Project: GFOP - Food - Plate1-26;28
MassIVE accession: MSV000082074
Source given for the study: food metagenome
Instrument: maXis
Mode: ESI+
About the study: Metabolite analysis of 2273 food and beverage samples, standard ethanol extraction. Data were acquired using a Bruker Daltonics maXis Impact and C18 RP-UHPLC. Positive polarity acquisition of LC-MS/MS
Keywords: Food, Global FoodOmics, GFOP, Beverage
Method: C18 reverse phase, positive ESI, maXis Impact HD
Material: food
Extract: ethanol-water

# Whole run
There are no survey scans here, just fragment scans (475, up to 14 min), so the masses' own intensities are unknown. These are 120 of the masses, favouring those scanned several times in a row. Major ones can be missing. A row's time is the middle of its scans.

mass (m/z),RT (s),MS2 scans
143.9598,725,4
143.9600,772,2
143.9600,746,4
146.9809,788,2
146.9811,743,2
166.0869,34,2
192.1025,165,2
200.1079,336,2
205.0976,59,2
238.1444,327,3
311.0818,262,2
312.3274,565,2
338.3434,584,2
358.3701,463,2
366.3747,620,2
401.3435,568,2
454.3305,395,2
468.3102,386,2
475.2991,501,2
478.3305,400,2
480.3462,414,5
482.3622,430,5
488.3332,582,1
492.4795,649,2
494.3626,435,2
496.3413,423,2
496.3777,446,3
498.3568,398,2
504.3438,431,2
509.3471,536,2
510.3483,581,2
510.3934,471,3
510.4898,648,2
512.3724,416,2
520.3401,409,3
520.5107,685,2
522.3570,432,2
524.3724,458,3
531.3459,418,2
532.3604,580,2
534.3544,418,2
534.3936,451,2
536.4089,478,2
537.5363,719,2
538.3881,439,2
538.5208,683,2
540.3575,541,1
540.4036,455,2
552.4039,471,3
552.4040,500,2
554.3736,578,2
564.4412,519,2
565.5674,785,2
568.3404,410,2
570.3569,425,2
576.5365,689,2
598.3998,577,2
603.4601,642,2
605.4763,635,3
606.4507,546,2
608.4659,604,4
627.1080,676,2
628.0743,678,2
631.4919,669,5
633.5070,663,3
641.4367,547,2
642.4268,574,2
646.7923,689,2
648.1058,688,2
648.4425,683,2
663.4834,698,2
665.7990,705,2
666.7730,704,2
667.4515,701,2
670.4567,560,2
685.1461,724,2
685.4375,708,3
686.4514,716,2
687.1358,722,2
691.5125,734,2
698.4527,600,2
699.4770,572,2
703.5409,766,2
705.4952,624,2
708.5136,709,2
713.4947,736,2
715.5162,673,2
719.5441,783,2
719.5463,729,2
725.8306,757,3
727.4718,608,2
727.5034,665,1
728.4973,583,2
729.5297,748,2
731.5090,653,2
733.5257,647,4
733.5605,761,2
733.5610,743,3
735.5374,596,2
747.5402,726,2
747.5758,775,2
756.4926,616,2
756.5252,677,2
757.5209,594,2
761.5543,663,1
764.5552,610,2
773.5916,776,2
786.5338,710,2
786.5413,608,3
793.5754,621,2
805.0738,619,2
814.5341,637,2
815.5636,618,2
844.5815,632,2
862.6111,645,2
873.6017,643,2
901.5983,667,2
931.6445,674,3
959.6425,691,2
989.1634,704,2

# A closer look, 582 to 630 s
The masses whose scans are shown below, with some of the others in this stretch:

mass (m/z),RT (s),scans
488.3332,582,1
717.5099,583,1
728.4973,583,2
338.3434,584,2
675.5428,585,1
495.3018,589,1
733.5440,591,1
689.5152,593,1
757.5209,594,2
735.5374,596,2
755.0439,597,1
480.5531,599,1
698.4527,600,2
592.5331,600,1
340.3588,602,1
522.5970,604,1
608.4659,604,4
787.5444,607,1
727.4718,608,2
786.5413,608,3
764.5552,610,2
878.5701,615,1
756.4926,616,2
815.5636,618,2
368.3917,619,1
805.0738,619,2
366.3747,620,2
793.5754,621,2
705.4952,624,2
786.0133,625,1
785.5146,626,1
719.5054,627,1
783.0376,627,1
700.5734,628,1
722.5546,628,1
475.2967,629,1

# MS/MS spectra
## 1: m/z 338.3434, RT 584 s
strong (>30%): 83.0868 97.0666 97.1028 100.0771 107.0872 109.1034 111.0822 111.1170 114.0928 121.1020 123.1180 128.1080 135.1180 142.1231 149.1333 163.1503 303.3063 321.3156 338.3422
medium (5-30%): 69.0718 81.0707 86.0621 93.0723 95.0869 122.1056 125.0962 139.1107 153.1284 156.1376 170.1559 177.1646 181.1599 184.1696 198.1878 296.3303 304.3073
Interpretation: Lipid FA 22:1 amide (C22H43NO, [M+H]+); chains and positions are not fixed. Confidence 0.96.
Peak assignments: m/z 338.3422 C22H44NO+ (precursor); m/z 321.3156 C22H41O+ loss of NH3; m/z 303.3063 C22H39+ loss of H2O + NH3; m/z 181.1599 C12H21O+; m/z 177.1646 C13H21+; m/z 170.1559 C10H20NO+; m/z 153.1284 C10H17O+; m/z 149.1333 C11H17+; m/z 142.1231 C8H16NO+; m/z 135.1180 C10H15+; m/z 128.1080 C7H14NO+; m/z 125.0962 C8H13O+; m/z 123.1180 C9H15+; m/z 121.1020 C9H13+; m/z 114.0928 C6H12NO+; m/z 111.1170 C8H15+; m/z 107.0872 C8H11+; m/z 100.0771 C5H10NO+; m/z 95.0869 C7H11+; m/z 83.0868 C6H11+; m/z 81.0707 C6H9+

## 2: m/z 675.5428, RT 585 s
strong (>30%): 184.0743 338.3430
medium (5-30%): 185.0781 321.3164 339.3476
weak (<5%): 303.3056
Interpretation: SM 32:1;O2, C37H75N2O6P, [M+H]+; sphingomyelin by its class-specific fragments.
Peak assignments: m/z 338.3430 C22H44NO+; m/z 321.3164 C22H41O+; m/z 303.3056 C22H39+; m/z 184.0743 C5H15NO4P+

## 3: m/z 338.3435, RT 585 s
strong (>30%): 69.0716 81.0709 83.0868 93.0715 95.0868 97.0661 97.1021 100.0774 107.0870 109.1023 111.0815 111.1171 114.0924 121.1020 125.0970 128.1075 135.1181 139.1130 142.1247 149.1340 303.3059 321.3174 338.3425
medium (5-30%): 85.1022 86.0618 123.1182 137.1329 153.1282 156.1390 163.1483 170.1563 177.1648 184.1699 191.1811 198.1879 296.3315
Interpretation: The ion is C22H44NO+. Confidence 1.00. Class: Fatty Acyls.
Peak assignments: m/z 338.3425 C22H44NO+ (precursor); m/z 321.3174 C22H41O+ loss of NH3; m/z 303.3059 C22H39+ loss of H2O + NH3; m/z 296.3315 C20H42N+ loss of C2H2O; m/z 184.1699 C11H22NO+; m/z 177.1648 C13H21+; m/z 163.1483 C12H19+; m/z 156.1390 C9H18NO+; m/z 153.1282 C10H17O+; m/z 149.1340 C11H17+; m/z 139.1130 C9H15O+; m/z 137.1329 C10H17+; m/z 135.1181 C10H15+; m/z 128.1075 C7H14NO+; m/z 125.0970 C8H13O+; m/z 123.1182 C9H15+; m/z 121.1020 C9H13+; m/z 114.0924 C6H12NO+; m/z 111.1171 C8H15+; m/z 111.0815 C7H11O+; m/z 109.1023 C8H13+; m/z 107.0870 C8H11+; m/z 97.1021 C7H13+; m/z 97.0661 C6H9O+; m/z 95.0868 C7H11+; m/z 85.1022 C6H13+; m/z 83.0868 C6H11+; m/z 81.0709 C6H9+

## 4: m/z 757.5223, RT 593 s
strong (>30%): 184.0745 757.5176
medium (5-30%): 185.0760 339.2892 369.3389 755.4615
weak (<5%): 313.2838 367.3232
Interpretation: The ion is C41H75NO9P+. Confidence 0.97. Class: Glycerophospholipids. The selected precursor is its M+1 isotope peak.

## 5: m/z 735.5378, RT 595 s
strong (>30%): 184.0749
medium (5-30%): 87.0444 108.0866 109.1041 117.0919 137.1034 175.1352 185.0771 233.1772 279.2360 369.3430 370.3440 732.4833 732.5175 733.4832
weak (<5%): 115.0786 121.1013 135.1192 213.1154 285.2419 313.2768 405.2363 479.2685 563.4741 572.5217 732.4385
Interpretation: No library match. No formula scored well. Fragments with one fitting formula: 117.0919 C6H13O2+, 87.0444 C4H7O2+.

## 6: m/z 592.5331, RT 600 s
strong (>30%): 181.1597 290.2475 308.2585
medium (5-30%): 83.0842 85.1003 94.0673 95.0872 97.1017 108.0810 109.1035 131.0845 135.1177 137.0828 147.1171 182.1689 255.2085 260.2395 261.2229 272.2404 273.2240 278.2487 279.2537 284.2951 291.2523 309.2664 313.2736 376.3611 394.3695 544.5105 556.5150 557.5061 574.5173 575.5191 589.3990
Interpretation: Tentatively the lipid Cer 37:3;O3 (C37H69NO4, [M+H]+). A better scan would help confirm this. Confidence 0.67.
Peak assignments: m/z 556.5150 C37H66NO2+ loss of 2 H2O; m/z 544.5105 C36H66NO2+ loss of CH4O2; m/z 394.3695 C25H48NO2+; m/z 376.3611 C25H46NO+; m/z 284.2951 C18H38NO+; m/z 278.2487 C18H32NO+; m/z 273.2240 C19H29O+; m/z 261.2229 C18H29O+; m/z 260.2395 C18H30N+; m/z 181.1597 C12H21O+; m/z 147.1171 C11H15+; m/z 135.1177 C10H15+; m/z 108.0810 C7H10N+; m/z 97.1017 C7H13+

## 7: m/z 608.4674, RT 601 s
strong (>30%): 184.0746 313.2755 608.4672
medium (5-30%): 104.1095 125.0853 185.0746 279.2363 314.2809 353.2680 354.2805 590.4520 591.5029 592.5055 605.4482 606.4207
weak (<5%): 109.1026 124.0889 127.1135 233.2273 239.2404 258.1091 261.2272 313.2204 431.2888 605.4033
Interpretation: Tentatively the lipid LPC 24:0 (C32H66NO7P, [M+H]+). Confidence 0.68.
Peak assignments: m/z 608.4672 C32H67NO7P+ (precursor); m/z 354.2805 C17H41NO4P+; m/z 313.2755 C19H37O3+; m/z 233.2273 C17H29+; m/z 184.0746 C5H15NO4P+; m/z 127.1135 C8H15O+; m/z 109.1026 C8H13+

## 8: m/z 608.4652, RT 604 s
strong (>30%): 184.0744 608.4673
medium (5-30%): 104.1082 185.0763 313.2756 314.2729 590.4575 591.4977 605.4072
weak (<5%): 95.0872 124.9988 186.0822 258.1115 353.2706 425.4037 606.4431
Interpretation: Lipid: LPC 24:0 (C32H66NO7P, [M+H]+). Branching and the place of the chain on the backbone are not determined.
Peak assignments: m/z 608.4673 C32H67NO7P+ (precursor); m/z 590.4575 C32H65NO6P+ loss of H2O; m/z 313.2756 C19H37O3+; m/z 184.0744 C5H15NO4P+; m/z 104.1082 C5H14NO+

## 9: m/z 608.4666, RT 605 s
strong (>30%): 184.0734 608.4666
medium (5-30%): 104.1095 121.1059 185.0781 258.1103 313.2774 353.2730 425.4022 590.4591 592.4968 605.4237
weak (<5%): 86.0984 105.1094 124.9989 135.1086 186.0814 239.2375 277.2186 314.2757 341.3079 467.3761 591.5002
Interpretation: C32H66NO7P, [M+H]+: LPC 24:0 or an isomer (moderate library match).
Peak assignments: m/z 608.4666 C32H67NO7P+ (precursor); m/z 590.4591 C32H65NO6P+ loss of H2O; m/z 425.4022 C27H53O3+

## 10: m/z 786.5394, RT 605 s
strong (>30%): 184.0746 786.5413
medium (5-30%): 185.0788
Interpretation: Ion formula probably C44H78NNaO7P+. Another ion of the same compound would help confirm this. Confidence 0.72.

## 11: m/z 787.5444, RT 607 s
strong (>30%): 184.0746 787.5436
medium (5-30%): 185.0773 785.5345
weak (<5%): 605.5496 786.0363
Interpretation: Ion formula probably C46H77NO7P+. The selected precursor is its M+1 isotope peak. Confidence 0.69.

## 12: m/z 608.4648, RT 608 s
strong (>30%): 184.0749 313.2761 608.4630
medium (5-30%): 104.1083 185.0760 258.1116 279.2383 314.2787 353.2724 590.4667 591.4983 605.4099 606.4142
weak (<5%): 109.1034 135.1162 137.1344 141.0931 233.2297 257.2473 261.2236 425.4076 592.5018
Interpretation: lysophosphatidylcholine; LPC 24:0; C32H66NO7P; [M+H]+. Branching and the place of the chain on the backbone are not determined.
Peak assignments: m/z 608.4630 C32H67NO7P+ (precursor); m/z 313.2761 C19H37O3+; m/z 261.2236 C18H29O+; m/z 258.1116 C8H21NO6P+; m/z 184.0749 C5H15NO4P+; m/z 104.1083 C5H14NO+

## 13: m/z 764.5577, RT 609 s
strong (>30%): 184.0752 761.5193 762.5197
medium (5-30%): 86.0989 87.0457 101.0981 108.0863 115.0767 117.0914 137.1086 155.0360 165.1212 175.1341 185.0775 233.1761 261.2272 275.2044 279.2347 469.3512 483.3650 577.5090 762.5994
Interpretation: Lipid: PC O-36:6 (C44H78NO7P, [M+H]+).
Peak assignments: m/z 279.2347 C18H31O2+; m/z 233.1761 C12H25O4+; m/z 184.0752 C5H15NO4P+; m/z 175.1341 C9H19O3+; m/z 117.0914 C6H13O2+; m/z 115.0767 C6H11O2+

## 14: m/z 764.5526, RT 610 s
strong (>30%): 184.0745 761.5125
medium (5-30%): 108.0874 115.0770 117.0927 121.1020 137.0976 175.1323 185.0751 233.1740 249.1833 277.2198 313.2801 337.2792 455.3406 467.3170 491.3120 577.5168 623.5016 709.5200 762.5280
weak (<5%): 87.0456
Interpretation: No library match. No formula scored well. Fragments with one fitting formula: 137.0976 C9H13O+, 121.1020 C9H13+.

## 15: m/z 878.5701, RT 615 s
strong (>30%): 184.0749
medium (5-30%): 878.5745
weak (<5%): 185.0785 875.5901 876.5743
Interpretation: [M+H]+ of PC 44:12, C52H80NO8P (rule-based lipid annotation).
Peak assignments: m/z 878.5745 C52H81NO8P+ (precursor); m/z 184.0749 C5H15NO4P+

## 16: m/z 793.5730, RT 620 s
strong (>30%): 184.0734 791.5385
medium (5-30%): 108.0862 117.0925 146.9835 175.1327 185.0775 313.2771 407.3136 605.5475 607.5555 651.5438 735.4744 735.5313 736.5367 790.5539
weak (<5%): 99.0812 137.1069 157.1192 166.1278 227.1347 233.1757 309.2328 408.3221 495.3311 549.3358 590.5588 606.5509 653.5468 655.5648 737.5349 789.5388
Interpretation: Likely formula C41H78NO10P ([M+NH4]+, ion C41H82N2O10P+). Confidence 0.76. Class: Glycerophospholipids.
Peak assignments: m/z 735.5313 C38H76N2O9P+ loss of C3H6O; m/z 655.5648 C38H75N2O6+; m/z 607.5555 C34H76N2O4P+; m/z 549.3358 C26H50N2O8P+; m/z 407.3136 C20H43N2O6+; m/z 117.0925 C6H13O2+; m/z 99.0812 C6H11O+

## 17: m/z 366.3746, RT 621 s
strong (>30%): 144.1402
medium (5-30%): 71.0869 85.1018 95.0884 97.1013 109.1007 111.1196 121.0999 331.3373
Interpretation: Likely formula C24H47NO ([M+H]+, ion C24H48NO+). A better scan would help confirm this. Confidence 0.76.
Peak assignments: m/z 331.3373 C24H43+ loss of H2O + NH3; m/z 144.1402 C8H18NO+; m/z 97.1013 C7H13+; m/z 85.1018 C6H13+; m/z 71.0869 C5H11+

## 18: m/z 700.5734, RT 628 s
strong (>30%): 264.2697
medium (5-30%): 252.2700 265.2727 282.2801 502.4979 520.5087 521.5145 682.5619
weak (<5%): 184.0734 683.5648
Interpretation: hexosylceramide; HexCer 18:1;O2/16:0; C40H77NO8; [M+H]+. Double-bond positions are not determined.
Peak assignments: m/z 282.2801 C18H36NO+; m/z 264.2697 C18H34N+; m/z 252.2700 C17H34N+

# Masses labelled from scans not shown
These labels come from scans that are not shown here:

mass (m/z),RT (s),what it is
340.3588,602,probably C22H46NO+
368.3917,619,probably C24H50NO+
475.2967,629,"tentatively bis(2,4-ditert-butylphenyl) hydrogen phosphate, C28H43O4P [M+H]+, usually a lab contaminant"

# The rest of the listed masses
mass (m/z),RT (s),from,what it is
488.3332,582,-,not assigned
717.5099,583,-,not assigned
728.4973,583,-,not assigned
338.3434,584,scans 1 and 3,"FA 22:1 amide, C22H43NO [M+H]+, usually a lab contaminant"
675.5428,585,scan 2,"SM 32:1;O2, C37H75N2O6P [M+H]+"
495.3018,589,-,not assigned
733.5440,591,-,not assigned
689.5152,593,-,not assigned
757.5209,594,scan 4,perhaps an isotope peak of C41H75NO9P+
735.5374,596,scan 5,not assigned
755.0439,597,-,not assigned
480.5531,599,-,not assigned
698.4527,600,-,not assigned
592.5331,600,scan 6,"tentatively Cer 37:3;O3, C37H69NO4 [M+H]+"
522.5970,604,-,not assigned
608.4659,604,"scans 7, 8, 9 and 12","LPC 24:0, C32H66NO7P [M+H]+"
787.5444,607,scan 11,perhaps an isotope peak of C46H77NO7P+
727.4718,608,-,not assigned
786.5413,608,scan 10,tentatively C44H78NNaO7P+
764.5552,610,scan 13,"PC O-36:6, C44H78NO7P [M+H]+"
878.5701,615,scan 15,"PC 44:12, C52H80NO8P [M+H]+"
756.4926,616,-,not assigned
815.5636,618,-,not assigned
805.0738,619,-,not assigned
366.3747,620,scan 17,probably C24H47NO [M+H]+
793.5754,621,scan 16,probably C41H78NO10P [M+NH4]+
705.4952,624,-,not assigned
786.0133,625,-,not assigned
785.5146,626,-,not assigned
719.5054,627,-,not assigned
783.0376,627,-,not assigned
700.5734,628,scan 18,"HexCer 18:1;O2/16:0, C40H77NO8 [M+H]+"
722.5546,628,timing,probably [M+Na]+ of the molecule that gives 700.5734 (HexCer 18:1;O2/16:0)

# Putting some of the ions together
- At 628 s, 2 masses probably come from one molecule, HexCer 18:1;O2/16:0 (C40H77NO8): 700.5734 [M+H]+ and 722.5546 [M+Na]+.